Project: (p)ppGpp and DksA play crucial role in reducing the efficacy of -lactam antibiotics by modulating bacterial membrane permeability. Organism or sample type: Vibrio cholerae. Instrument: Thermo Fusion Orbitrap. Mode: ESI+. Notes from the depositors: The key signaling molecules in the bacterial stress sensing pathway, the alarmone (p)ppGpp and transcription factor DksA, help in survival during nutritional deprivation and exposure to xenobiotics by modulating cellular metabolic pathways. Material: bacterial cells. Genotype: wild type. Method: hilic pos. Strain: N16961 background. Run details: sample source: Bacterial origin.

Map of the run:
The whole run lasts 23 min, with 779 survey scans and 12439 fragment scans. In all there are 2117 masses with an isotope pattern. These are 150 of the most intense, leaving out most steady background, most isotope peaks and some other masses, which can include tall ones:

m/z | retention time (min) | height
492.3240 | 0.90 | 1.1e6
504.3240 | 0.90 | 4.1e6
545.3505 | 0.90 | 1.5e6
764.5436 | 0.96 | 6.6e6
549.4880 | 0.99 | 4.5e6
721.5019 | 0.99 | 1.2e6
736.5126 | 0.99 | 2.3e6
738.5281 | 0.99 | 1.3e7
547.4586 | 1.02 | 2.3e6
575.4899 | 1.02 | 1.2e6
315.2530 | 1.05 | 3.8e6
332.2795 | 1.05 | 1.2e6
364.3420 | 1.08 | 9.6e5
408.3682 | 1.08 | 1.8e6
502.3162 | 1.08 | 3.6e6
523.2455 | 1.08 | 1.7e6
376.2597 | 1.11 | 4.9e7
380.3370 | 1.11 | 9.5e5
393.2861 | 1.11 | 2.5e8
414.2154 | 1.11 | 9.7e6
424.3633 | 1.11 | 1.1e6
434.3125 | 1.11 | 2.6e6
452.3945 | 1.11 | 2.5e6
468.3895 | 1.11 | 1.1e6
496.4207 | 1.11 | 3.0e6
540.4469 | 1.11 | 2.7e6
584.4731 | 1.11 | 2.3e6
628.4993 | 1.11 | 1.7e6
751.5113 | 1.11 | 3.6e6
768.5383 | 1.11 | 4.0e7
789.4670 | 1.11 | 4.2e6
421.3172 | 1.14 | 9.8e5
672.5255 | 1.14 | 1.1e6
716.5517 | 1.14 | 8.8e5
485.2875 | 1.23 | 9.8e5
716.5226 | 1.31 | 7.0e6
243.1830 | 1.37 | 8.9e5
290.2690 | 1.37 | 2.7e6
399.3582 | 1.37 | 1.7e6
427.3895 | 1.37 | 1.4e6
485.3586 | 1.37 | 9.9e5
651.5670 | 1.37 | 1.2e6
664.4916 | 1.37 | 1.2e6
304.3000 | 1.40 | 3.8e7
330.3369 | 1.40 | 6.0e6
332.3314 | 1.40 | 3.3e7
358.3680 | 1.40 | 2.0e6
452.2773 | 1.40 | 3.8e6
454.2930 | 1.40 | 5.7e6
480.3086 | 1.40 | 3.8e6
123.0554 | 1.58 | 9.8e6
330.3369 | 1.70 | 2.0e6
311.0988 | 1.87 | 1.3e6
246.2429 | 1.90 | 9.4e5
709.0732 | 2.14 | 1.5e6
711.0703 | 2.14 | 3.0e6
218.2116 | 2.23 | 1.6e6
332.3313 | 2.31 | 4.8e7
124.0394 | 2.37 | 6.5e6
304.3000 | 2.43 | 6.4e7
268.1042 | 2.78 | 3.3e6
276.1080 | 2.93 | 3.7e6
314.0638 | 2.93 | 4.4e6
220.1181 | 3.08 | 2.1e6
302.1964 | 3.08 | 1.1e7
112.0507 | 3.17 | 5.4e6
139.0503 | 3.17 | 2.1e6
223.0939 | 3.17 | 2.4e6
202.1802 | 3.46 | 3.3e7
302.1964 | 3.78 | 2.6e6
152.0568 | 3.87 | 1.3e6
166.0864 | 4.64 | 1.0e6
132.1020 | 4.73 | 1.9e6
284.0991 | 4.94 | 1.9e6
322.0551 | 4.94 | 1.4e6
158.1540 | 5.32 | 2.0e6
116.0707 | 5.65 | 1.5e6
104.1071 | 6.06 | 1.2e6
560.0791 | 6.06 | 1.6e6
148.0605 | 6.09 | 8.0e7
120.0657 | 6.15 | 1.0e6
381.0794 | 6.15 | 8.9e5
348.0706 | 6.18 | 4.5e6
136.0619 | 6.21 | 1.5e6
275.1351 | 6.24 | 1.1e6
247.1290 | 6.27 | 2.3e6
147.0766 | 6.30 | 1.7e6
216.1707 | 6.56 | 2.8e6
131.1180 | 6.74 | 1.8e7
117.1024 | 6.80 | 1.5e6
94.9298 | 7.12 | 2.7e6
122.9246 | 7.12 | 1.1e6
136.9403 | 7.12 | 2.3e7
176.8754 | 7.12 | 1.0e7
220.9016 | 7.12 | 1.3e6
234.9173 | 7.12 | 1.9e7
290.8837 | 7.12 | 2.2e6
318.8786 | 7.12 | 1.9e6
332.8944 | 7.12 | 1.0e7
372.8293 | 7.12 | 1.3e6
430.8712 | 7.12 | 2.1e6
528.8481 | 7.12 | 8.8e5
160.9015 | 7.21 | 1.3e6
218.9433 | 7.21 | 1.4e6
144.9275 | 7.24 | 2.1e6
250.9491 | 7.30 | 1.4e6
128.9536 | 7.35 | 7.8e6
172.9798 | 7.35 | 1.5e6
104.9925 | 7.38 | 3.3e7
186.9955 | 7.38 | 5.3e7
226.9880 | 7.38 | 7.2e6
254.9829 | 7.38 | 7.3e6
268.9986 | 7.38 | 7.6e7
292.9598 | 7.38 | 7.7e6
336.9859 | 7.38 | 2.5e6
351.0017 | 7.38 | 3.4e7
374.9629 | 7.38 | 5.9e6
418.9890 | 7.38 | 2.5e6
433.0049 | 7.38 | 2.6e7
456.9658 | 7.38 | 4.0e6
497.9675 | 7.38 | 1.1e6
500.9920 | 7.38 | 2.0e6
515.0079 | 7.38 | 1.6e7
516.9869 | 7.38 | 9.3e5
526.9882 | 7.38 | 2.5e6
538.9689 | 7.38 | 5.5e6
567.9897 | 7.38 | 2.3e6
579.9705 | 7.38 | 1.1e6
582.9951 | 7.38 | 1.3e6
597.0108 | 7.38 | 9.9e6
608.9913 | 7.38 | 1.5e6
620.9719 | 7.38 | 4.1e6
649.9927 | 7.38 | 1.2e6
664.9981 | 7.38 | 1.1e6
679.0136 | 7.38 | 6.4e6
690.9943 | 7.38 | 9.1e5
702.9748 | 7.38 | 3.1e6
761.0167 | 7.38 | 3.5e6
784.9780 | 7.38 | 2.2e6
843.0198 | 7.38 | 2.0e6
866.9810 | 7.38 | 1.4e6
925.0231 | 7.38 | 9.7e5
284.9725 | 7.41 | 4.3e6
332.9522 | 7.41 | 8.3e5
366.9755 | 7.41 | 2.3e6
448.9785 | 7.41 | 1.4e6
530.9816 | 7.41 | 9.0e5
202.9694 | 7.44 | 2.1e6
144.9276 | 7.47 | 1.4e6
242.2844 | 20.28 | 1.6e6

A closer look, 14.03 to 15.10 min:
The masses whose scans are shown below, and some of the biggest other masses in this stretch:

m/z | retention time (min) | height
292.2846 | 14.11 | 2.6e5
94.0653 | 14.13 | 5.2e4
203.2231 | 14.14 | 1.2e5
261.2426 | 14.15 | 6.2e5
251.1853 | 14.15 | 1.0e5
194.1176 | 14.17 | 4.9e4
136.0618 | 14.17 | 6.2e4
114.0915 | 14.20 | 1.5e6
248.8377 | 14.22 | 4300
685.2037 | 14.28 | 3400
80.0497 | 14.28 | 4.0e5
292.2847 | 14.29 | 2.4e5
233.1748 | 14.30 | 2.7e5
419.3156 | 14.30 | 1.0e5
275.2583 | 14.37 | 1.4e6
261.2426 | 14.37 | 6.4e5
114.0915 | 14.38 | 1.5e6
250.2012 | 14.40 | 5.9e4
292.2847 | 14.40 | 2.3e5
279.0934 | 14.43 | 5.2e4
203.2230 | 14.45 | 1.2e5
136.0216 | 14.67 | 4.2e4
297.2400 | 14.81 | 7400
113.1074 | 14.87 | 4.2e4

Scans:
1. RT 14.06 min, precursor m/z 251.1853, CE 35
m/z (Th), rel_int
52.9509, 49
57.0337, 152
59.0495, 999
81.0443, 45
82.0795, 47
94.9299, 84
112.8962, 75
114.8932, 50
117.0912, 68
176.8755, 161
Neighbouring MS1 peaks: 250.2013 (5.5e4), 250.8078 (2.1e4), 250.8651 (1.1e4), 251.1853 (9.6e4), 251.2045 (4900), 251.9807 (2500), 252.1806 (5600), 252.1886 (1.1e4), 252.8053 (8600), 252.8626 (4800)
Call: Ion formula C12H27O5+; adduct and structure open. This ion alone may not settle the call.
Assigned peaks: 57.0337 C3H5O+; 59.0495 C3H7O+ loss of C9H20O4; 117.0912 C6H13O2+ loss of C6H14O3

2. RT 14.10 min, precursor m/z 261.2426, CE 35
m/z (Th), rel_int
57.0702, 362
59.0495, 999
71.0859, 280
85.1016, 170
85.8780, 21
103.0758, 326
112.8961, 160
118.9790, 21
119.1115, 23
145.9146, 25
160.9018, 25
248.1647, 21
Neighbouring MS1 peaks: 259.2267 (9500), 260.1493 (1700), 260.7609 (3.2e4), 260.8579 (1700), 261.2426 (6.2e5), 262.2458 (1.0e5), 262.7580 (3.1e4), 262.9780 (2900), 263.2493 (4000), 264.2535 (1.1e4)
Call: C15H33O3+; most likely C15H32O3 as [M+H]+. No structure assigned. Likely class: Organooxygen compounds.
Assigned peaks: 57.0702 C4H9+; 59.0495 C3H7O+; 71.0859 C5H11+ loss of C10H22O3; 85.1016 C6H13+ loss of C9H20O3; 103.0758 C5H11O2+ loss of C10H22O
Candidates for C15H32O3 [M+H]+, with the chance of each: 1-[2-(2-methoxyethoxy)ethoxy]decane, CCCCCCCCCCOCCOCCOC: 0.45; not listed: 0.55

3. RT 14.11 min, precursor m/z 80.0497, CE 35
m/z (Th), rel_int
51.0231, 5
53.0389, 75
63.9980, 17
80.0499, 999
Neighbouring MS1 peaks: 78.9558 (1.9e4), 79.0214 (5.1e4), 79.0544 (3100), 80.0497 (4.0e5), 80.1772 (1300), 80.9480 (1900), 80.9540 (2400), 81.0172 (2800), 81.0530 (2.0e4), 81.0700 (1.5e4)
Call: Ion formula C5H6N+; adduct and structure open. May be an in-source fragment.
Assigned peaks: 51.0231 C4H3+ loss of CH3N; 53.0389 C4H5+ loss of HCN; 80.0499 C5H6N+ (precursor)

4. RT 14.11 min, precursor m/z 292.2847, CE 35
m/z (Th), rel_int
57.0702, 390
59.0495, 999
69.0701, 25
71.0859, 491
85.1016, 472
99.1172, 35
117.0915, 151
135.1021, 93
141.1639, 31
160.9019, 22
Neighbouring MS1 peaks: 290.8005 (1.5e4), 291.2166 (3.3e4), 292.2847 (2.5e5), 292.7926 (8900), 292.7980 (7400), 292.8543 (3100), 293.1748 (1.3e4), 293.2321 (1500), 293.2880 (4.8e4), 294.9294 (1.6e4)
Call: C16H38NO3+; most likely C16H34O3 as [M+NH4]+. No structure assigned.
Assigned peaks: 57.0702 C4H9+; 59.0495 C3H7O+; 71.0859 C5H11+; 85.1016 C6H13+; 117.0915 C6H13O2+; 135.1021 C6H15O3+ loss of C10H23N

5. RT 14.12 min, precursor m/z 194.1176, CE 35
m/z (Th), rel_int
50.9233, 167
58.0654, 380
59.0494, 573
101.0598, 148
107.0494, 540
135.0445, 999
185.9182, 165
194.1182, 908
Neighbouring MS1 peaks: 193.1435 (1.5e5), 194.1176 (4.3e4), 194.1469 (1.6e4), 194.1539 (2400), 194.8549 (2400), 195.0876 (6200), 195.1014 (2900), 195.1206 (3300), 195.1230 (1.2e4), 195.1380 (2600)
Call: Ion formula C11H16NO2+; adduct and structure open.
Assigned peaks: 58.0654 C3H8N+ loss of C8H8O2; 59.0494 C3H7O+ loss of C8H9NO; 101.0598 C5H9O2+ loss of C6H7N; 107.0494 C7H7O+ loss of C4H9NO; 135.0445 C8H7O2+ loss of C3H9N; 194.1182 C11H16NO2+ (precursor)
Candidates for C11H16NO2 [M]+, with the chance of each: (4-carboxyphenyl)methyl-trimethylazanium, C[N+](C)(C)Cc1ccc(C(=O)O)cc1: 0.33; not listed: 0.67

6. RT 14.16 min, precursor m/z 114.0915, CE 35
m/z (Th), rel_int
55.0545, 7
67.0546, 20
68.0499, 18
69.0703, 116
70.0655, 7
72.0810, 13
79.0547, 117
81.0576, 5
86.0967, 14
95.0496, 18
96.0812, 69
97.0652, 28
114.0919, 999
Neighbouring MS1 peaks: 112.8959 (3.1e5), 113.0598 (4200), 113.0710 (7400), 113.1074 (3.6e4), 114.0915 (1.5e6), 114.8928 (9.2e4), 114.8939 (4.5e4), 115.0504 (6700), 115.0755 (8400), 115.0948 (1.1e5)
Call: Ion formula C6H12NO+; adduct and structure open.
Assigned peaks: 55.0545 C4H7+ loss of C2H5NO; 67.0546 C5H7+ loss of CH5NO; 68.0499 C4H6N+ loss of C2H6O; 69.0703 C5H9+ loss of CH3NO; 70.0655 C4H8N+ loss of C2H4O; 72.0810 C4H10N+ loss of C2H2O; 79.0547 C6H7+ loss of H2O + NH3; 86.0967 C5H12N+ loss of CO; 96.0812 C6H10N+ loss of H2O; 97.0652 C6H9O+ loss of NH3; 114.0919 C6H12NO+ (precursor)

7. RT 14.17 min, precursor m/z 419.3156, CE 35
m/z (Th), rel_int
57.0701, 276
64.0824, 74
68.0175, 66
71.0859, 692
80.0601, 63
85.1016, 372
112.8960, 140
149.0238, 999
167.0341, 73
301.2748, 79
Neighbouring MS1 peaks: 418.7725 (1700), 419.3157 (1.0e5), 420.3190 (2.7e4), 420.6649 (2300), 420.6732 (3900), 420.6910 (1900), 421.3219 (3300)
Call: Level 4: C26H43O4+.
Assigned peaks: 57.0701 C4H9+; 71.0859 C5H11+; 85.1016 C6H13+; 149.0238 C8H5O3+; 167.0341 C8H7O4+; 301.2748 C18H37O3+ loss of C8H6O

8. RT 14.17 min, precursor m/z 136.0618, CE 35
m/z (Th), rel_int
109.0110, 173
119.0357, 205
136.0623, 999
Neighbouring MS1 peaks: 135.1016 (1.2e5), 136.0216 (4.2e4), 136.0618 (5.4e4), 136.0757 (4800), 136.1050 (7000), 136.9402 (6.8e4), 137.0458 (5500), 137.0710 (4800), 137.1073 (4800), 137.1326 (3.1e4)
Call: Ion formula C5H6N5+; adduct and structure open.
Assigned peaks: 119.0357 C5H3N4+ loss of NH3; 136.0623 C5H6N5+ (precursor)

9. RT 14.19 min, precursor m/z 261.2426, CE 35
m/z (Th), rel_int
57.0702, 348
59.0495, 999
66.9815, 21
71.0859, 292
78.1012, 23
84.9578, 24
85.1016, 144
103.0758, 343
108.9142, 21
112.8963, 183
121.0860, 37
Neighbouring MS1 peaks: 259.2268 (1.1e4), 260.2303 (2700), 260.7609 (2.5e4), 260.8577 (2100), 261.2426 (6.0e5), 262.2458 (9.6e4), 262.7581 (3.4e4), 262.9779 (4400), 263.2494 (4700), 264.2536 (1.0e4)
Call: C15H33O3+; most likely C15H32O3 as [M+H]+. No structure assigned. Likely class: Organooxygen compounds.
Assigned peaks: 57.0702 C4H9+; 59.0495 C3H7O+; 71.0859 C5H11+ loss of C10H22O3; 85.1016 C6H13+ loss of C9H20O3; 103.0758 C5H11O2+ loss of C10H22O
Candidates for C15H32O3 [M+H]+, with the chance of each: 1-[2-(2-methoxyethoxy)ethoxy]decane, CCCCCCCCCCOCCOCCOC: 0.45; not listed: 0.55

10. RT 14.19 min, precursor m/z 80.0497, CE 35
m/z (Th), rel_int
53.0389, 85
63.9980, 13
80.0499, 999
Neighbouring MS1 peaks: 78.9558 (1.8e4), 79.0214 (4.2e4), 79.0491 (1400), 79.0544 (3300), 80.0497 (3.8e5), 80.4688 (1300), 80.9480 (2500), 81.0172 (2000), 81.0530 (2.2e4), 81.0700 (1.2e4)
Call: Ion formula C5H6N+; adduct and structure open. May be an in-source fragment.
Assigned peaks: 53.0389 C4H5+ loss of HCN; 80.0499 C5H6N+ (precursor)

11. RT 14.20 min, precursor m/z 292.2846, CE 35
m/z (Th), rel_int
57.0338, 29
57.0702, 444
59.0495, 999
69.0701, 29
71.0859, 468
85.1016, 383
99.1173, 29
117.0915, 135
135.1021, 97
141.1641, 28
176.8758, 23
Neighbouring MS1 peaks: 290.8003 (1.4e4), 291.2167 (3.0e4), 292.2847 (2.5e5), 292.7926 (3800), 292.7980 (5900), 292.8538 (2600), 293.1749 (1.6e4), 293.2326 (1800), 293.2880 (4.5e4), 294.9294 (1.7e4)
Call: C16H38NO3+; most likely C16H34O3 as [M+NH4]+. No structure assigned.
Assigned peaks: 57.0702 C4H9+; 59.0495 C3H7O+; 71.0859 C5H11+; 85.1016 C6H13+; 117.0915 C6H13O2+; 135.1021 C6H15O3+ loss of C10H23N

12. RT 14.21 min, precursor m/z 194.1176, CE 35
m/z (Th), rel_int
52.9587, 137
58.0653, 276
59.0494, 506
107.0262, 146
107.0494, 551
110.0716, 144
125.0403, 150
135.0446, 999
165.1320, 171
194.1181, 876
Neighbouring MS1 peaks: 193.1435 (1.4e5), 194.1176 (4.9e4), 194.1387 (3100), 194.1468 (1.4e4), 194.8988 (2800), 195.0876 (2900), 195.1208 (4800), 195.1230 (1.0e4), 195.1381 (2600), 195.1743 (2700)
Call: Ion formula C11H16NO2+; adduct and structure open.
Assigned peaks: 58.0653 C3H8N+ loss of C8H8O2; 59.0494 C3H7O+ loss of C8H9NO; 107.0494 C7H7O+ loss of C4H9NO; 135.0446 C8H7O2+ loss of C3H9N; 194.1181 C11H16NO2+ (precursor)
Candidates for C11H16NO2 [M]+, with the chance of each: (4-carboxyphenyl)methyl-trimethylazanium, C[N+](C)(C)Cc1ccc(C(=O)O)cc1: 0.33; not listed: 0.67

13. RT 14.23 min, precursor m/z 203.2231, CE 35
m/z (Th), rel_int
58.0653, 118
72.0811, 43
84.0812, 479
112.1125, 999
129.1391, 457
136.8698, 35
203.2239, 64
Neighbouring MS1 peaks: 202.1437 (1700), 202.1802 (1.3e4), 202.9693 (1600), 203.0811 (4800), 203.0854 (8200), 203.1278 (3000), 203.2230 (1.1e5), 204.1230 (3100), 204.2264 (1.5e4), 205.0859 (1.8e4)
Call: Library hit: Spermine; C10H26N4; [M+H]+; C(CN)CNCCCCNCCCN. Belongs to Organic nitrogen compounds / Organonitrogen compounds.
Assigned peaks: 58.0653 C3H8N+ loss of C7H19N3; 72.0811 C4H10N+ loss of C6H17N3; 84.0812 C5H10N+; 129.1391 C7H17N2+ from *CCCCNCCCN; 203.2239 C10H27N4+ (precursor)

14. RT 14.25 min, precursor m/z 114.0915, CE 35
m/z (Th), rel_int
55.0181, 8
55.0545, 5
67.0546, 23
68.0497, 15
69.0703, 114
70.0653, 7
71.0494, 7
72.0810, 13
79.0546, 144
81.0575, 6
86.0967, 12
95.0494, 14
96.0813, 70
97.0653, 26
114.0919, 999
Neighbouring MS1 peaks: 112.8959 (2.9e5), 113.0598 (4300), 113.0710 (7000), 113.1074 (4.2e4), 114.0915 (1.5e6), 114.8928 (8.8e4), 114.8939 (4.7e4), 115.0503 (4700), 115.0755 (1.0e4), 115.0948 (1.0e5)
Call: Ion formula C6H12NO+; adduct and structure open.
Assigned peaks: 55.0181 C3H3O+ loss of C3H9N; 67.0546 C5H7+ loss of CH5NO; 68.0497 C4H6N+ loss of C2H6O; 69.0703 C5H9+ loss of CH3NO; 70.0653 C4H8N+ loss of C2H4O; 71.0494 C4H7O+ loss of C2H5N; 72.0810 C4H10N+ loss of C2H2O; 79.0546 C6H7+ loss of H2O + NH3; 86.0967 C5H12N+ loss of CO; 96.0813 C6H10N+ loss of H2O; 97.0653 C6H9O+ loss of NH3; 114.0919 C6H12NO+ (precursor)

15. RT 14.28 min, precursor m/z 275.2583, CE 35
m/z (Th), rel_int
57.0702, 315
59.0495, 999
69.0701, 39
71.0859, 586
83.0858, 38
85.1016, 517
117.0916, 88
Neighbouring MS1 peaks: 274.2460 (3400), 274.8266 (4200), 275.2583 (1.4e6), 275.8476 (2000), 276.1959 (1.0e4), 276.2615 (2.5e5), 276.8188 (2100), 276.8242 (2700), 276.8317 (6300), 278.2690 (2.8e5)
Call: C16H35O3+; most likely C16H34O3 as [M+H]+. No structure assigned.
Assigned peaks: 57.0702 C4H9+; 59.0495 C3H7O+; 71.0859 C5H11+; 85.1016 C6H13+ loss of C10H22O3; 117.0916 C6H13O2+ loss of C10H22O
Candidates for C16H34O3 [M+H]+, with the chance of each: 1-(1-decoxypropan-2-yloxy)propan-2-ol, CCCCCCCCCCOCC(C)OCC(C)O: 0.11; CC(C)CCCC(C)CCOCC(C)OCC(C)O (in silico): 0.08; not listed: 0.81

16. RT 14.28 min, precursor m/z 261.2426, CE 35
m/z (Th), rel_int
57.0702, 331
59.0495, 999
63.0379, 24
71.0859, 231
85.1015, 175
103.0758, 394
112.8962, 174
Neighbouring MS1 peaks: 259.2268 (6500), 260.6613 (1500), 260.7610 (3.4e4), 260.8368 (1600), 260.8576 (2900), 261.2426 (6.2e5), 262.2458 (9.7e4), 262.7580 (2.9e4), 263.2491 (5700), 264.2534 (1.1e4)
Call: C15H33O3+; most likely C15H32O3 as [M+H]+. No structure assigned. Likely class: Organooxygen compounds.
Assigned peaks: 57.0702 C4H9+; 59.0495 C3H7O+; 71.0859 C5H11+ loss of C10H22O3; 85.1015 C6H13+ loss of C9H20O3; 103.0758 C5H11O2+ loss of C10H22O
Candidates for C15H32O3 [M+H]+, with the chance of each: 1-[2-(2-methoxyethoxy)ethoxy]decane, CCCCCCCCCCOCCOCCOC: 0.45; not listed: 0.55

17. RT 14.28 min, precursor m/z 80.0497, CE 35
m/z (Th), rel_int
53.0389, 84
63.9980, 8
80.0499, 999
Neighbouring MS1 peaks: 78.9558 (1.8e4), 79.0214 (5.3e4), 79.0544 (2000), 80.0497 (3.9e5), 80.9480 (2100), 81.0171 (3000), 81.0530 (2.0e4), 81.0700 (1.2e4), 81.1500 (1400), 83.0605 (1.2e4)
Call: Ion formula C5H6N+; adduct and structure open. May be an in-source fragment.
Assigned peaks: 53.0389 C4H5+ loss of HCN; 80.0499 C5H6N+ (precursor)

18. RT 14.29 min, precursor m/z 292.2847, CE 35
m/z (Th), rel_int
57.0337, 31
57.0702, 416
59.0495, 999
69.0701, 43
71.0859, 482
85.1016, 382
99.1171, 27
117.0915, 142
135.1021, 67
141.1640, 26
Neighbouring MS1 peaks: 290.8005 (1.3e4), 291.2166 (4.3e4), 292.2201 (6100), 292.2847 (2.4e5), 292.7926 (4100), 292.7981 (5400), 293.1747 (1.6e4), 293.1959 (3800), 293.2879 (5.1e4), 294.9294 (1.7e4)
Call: C16H38NO3+; most likely C16H34O3 as [M+NH4]+. No structure assigned.
Assigned peaks: 57.0702 C4H9+; 59.0495 C3H7O+; 69.0701 C5H9+; 71.0859 C5H11+; 85.1016 C6H13+; 117.0915 C6H13O2+; 135.1021 C6H15O3+ loss of C10H23N

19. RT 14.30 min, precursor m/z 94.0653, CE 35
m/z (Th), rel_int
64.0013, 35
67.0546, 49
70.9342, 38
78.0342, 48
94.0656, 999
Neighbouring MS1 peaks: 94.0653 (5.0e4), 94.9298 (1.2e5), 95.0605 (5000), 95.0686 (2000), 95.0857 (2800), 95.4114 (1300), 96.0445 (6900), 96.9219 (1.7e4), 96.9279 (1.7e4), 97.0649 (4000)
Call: C6H8N+; most likely C6H7N as [M+H]+. No structure assigned.
Assigned peaks: 67.0546 C5H7+ loss of HCN; 78.0342 C5H4N+ loss of CH4; 94.0656 C6H8N+ (precursor)
Candidates for C6H7N [M+H]+, with the chance of each: 2-Methylpyridine, Cc1ccccn1: 0.41; 3-Methylpyridine, Cc1cccnc1: 0.09; 2-methyl-2H-pyridine, CC1C=C=CC=N1: 0.08; not listed: 0.42

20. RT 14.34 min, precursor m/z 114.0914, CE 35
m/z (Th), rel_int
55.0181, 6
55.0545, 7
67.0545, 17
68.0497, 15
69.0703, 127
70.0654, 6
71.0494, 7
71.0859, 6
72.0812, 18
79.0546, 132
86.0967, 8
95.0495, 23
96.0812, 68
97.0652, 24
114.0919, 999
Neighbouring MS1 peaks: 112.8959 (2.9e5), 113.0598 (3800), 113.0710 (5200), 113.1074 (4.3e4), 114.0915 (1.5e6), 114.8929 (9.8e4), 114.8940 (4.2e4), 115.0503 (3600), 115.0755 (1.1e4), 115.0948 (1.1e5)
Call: Ion formula C6H12NO+; adduct and structure open.
Assigned peaks: 55.0181 C3H3O+ loss of C3H9N; 55.0545 C4H7+ loss of C2H5NO; 67.0545 C5H7+ loss of CH5NO; 68.0497 C4H6N+ loss of C2H6O; 69.0703 C5H9+ loss of CH3NO; 70.0654 C4H8N+ loss of C2H4O; 71.0494 C4H7O+ loss of C2H5N; 71.0859 C5H11+ loss of HNCO; 72.0812 C4H10N+ loss of C2H2O; 79.0546 C6H7+ loss of H2O + NH3; 86.0967 C5H12N+ loss of CO; 96.0812 C6H10N+ loss of H2O; 97.0652 C6H9O+ loss of NH3; 114.0919 C6H12NO+ (precursor)

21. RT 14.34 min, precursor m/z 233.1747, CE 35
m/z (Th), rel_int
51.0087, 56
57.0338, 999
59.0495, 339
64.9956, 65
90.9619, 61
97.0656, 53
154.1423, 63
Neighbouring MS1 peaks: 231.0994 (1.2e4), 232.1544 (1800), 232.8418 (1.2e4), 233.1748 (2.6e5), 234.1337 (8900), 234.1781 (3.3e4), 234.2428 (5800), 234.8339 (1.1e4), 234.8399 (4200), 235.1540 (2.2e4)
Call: Ion formula C12H25O4+; adduct and structure open.
Assigned peaks: 57.0338 C3H5O+ loss of C9H20O3; 59.0495 C3H7O+ loss of C9H18O3; 97.0656 C6H9O+
Candidates, with the chance of each: 3-[3-(3-prop-2-enoxypropoxy)propoxy]propan-1-ol, C=CCOCCCOCCCOCCCO as [M+H]+: 0.08; Tetrapropylene glycol, CC(O)COC(C)COC(C)COC(C)CO as [M+H-H2O]+: 0.05; CC=COC(C)COCC(C)OCC(C)O as [M+H]+ (in silico): 0.03; not listed: 0.84

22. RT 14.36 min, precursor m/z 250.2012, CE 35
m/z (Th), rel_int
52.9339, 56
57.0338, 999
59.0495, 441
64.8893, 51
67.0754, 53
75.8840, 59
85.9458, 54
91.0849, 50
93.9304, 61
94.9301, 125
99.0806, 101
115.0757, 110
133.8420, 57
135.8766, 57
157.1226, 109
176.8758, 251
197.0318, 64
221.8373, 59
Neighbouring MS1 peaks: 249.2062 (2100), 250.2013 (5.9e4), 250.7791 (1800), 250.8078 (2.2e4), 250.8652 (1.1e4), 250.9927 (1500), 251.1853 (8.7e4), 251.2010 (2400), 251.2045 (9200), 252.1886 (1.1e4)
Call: Ion formula C12H28NO4+; adduct and structure open. This ion alone may not settle the call.
Assigned peaks: 57.0338 C3H5O+; 59.0495 C3H7O+ loss of C9H21NO3; 99.0806 C6H11O+; 115.0757 C6H11O2+; 157.1226 C9H17O2+

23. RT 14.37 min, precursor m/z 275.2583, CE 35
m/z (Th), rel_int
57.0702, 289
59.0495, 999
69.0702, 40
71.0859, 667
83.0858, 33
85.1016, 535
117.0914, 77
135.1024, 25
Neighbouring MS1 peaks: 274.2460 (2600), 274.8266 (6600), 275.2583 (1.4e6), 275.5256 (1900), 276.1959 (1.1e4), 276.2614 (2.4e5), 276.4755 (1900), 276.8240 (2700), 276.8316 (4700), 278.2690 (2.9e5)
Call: C16H35O3+; most likely C16H34O3 as [M+H]+. No structure assigned.
Assigned peaks: 57.0702 C4H9+; 59.0495 C3H7O+; 69.0702 C5H9+; 71.0859 C5H11+; 85.1016 C6H13+ loss of C10H22O3; 117.0914 C6H13O2+ loss of C10H22O
Candidates for C16H34O3 [M+H]+, with the chance of each: 1-(1-decoxypropan-2-yloxy)propan-2-ol, CCCCCCCCCCOCC(C)OCC(C)O: 0.11; CC(C)CCCC(C)CCOCC(C)OCC(C)O (in silico): 0.08; not listed: 0.81

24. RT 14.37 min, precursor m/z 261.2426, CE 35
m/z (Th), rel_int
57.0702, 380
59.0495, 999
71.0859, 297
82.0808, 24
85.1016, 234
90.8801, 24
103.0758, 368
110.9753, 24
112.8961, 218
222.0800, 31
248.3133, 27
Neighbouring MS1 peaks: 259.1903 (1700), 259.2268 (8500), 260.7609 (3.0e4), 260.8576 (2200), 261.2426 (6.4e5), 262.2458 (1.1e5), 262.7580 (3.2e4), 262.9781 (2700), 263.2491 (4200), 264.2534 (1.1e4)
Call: C15H33O3+; most likely C15H32O3 as [M+H]+. No structure assigned.
Assigned peaks: 57.0702 C4H9+; 59.0495 C3H7O+; 71.0859 C5H11+ loss of C10H22O3; 85.1016 C6H13+ loss of C9H20O3; 103.0758 C5H11O2+ loss of C10H22O
Candidates for C15H32O3 [M+H]+, with the chance of each: 1-[2-(2-methoxyethoxy)ethoxy]decane, CCCCCCCCCCOCCOCCOC: 0.45; not listed: 0.55

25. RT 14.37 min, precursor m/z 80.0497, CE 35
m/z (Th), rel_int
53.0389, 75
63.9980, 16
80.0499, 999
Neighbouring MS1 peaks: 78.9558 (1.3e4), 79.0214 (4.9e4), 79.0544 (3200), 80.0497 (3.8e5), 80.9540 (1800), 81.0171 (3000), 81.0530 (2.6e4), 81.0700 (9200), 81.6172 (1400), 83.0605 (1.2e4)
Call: Ion formula C5H6N+; adduct and structure open.
Assigned peaks: 53.0389 C4H5+ loss of HCN; 80.0499 C5H6N+ (precursor)

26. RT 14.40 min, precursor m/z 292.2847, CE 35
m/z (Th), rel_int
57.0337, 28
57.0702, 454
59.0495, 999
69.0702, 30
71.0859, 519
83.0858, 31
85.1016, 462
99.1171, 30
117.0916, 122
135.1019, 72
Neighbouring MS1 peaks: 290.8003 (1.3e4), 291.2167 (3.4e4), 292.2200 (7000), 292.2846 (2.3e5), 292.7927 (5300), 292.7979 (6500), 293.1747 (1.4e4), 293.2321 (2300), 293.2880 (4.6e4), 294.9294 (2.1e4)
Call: C16H38NO3+; most likely C16H34O3 as [M+NH4]+. No structure assigned.
Assigned peaks: 57.0702 C4H9+; 59.0495 C3H7O+; 71.0859 C5H11+; 85.1016 C6H13+; 117.0916 C6H13O2+; 135.1019 C6H15O3+ loss of C10H23N

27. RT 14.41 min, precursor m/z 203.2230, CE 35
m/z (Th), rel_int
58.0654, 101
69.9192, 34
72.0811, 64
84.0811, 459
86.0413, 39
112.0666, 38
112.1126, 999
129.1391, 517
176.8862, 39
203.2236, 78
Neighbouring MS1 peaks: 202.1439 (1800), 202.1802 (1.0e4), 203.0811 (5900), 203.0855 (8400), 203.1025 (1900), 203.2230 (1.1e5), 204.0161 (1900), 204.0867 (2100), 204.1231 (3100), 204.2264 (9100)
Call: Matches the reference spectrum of Spermine. Formula C10H26N4, ion [M+H]+, structure NCCCNCCCCNCCCN.
Assigned peaks: 58.0654 C3H8N+ loss of C7H19N3; 72.0811 C4H10N+ loss of C6H17N3; 84.0811 C5H10N+; 129.1391 C7H17N2+ from *CCCCNCCCN; 203.2236 C10H27N4+ (precursor)

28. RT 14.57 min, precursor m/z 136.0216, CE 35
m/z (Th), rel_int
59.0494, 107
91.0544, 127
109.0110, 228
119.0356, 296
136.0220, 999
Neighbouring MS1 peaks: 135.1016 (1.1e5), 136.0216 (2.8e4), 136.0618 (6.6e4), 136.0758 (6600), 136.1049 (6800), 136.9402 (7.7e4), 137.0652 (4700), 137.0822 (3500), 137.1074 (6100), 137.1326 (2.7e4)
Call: Ion formula probably C7H6NS+. The spectrum may be mixed.

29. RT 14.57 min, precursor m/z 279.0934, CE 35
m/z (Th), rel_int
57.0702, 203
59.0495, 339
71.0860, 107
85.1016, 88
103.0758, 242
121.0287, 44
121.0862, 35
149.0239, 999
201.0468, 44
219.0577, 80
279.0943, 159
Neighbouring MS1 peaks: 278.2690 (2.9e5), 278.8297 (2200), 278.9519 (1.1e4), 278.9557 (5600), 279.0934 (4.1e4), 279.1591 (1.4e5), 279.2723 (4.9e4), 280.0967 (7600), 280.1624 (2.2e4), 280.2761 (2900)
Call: Ion formula probably C18H16OP+. Much of the strong signal is not assigned to this ion. The spectrum may be mixed.

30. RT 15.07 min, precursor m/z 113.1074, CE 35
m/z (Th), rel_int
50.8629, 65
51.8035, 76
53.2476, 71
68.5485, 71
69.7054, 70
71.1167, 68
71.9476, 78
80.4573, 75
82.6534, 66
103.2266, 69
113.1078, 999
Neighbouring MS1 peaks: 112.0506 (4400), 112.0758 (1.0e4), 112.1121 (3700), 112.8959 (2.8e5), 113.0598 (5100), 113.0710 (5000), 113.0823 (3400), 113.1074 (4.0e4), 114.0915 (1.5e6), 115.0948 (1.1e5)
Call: Ion formula C6H13N2+; adduct and structure open. A better scan would help confirm this. The spectrum may be mixed.

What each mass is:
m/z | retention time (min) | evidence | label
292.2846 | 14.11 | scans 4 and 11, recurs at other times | probably C16H34O3 [M+NH4]+ (perhaps background, or a peak's tail)
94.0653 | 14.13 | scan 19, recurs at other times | probably C6H7N [M+H]+ (perhaps background, or a peak's tail)
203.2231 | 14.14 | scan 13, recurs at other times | putatively Spermine, C10H26N4 [M+H]+ (perhaps background, or a peak's tail)
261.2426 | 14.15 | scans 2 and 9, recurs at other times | probably C15H32O3 [M+H]+ (perhaps background, or a peak's tail)
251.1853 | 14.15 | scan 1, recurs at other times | probably C12H27O5+ (perhaps background, or a peak's tail)
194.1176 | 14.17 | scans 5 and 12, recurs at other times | C11H16NO2+ (perhaps background, or a peak's tail)
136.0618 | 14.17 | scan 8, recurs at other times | C5H6N5+ (perhaps background, or a peak's tail)
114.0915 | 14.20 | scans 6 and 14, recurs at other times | C6H12NO+ (perhaps background, or a peak's tail)
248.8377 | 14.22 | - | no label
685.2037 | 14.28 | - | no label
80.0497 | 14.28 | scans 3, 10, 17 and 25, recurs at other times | C5H6N+ (perhaps background, or a peak's tail)
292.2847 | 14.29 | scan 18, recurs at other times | probably C16H34O3 [M+NH4]+ (perhaps background, or a peak's tail)
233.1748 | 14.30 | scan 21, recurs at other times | C12H25O4+ (perhaps background, or a peak's tail)
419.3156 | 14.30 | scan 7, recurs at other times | C26H43O4+ (perhaps background, or a peak's tail)
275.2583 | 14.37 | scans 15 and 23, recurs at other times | probably C16H34O3 [M+H]+ (perhaps background, or a peak's tail)
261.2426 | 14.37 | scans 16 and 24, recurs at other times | probably C15H32O3 [M+H]+ (perhaps background, or a peak's tail)
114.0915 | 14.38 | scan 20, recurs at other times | C6H12NO+ (perhaps background, or a peak's tail)
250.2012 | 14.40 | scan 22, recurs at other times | probably C12H28NO4+ (perhaps background, or a peak's tail)
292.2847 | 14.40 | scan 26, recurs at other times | probably C16H34O3 [M+NH4]+ (perhaps background, or a peak's tail)
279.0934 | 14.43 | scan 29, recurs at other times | tentatively C18H16OP+ (the spectrum may be mixed) (perhaps background, or a peak's tail)
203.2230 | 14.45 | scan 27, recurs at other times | putatively Spermine, C10H26N4 [M+H]+ (perhaps background, or a peak's tail)
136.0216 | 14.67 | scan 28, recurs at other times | tentatively C7H6NS+ (the spectrum may be mixed) (perhaps background, or a peak's tail)
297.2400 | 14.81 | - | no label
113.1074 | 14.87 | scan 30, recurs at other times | probably C6H13N2+ (the spectrum may be mixed) (perhaps background, or a peak's tail)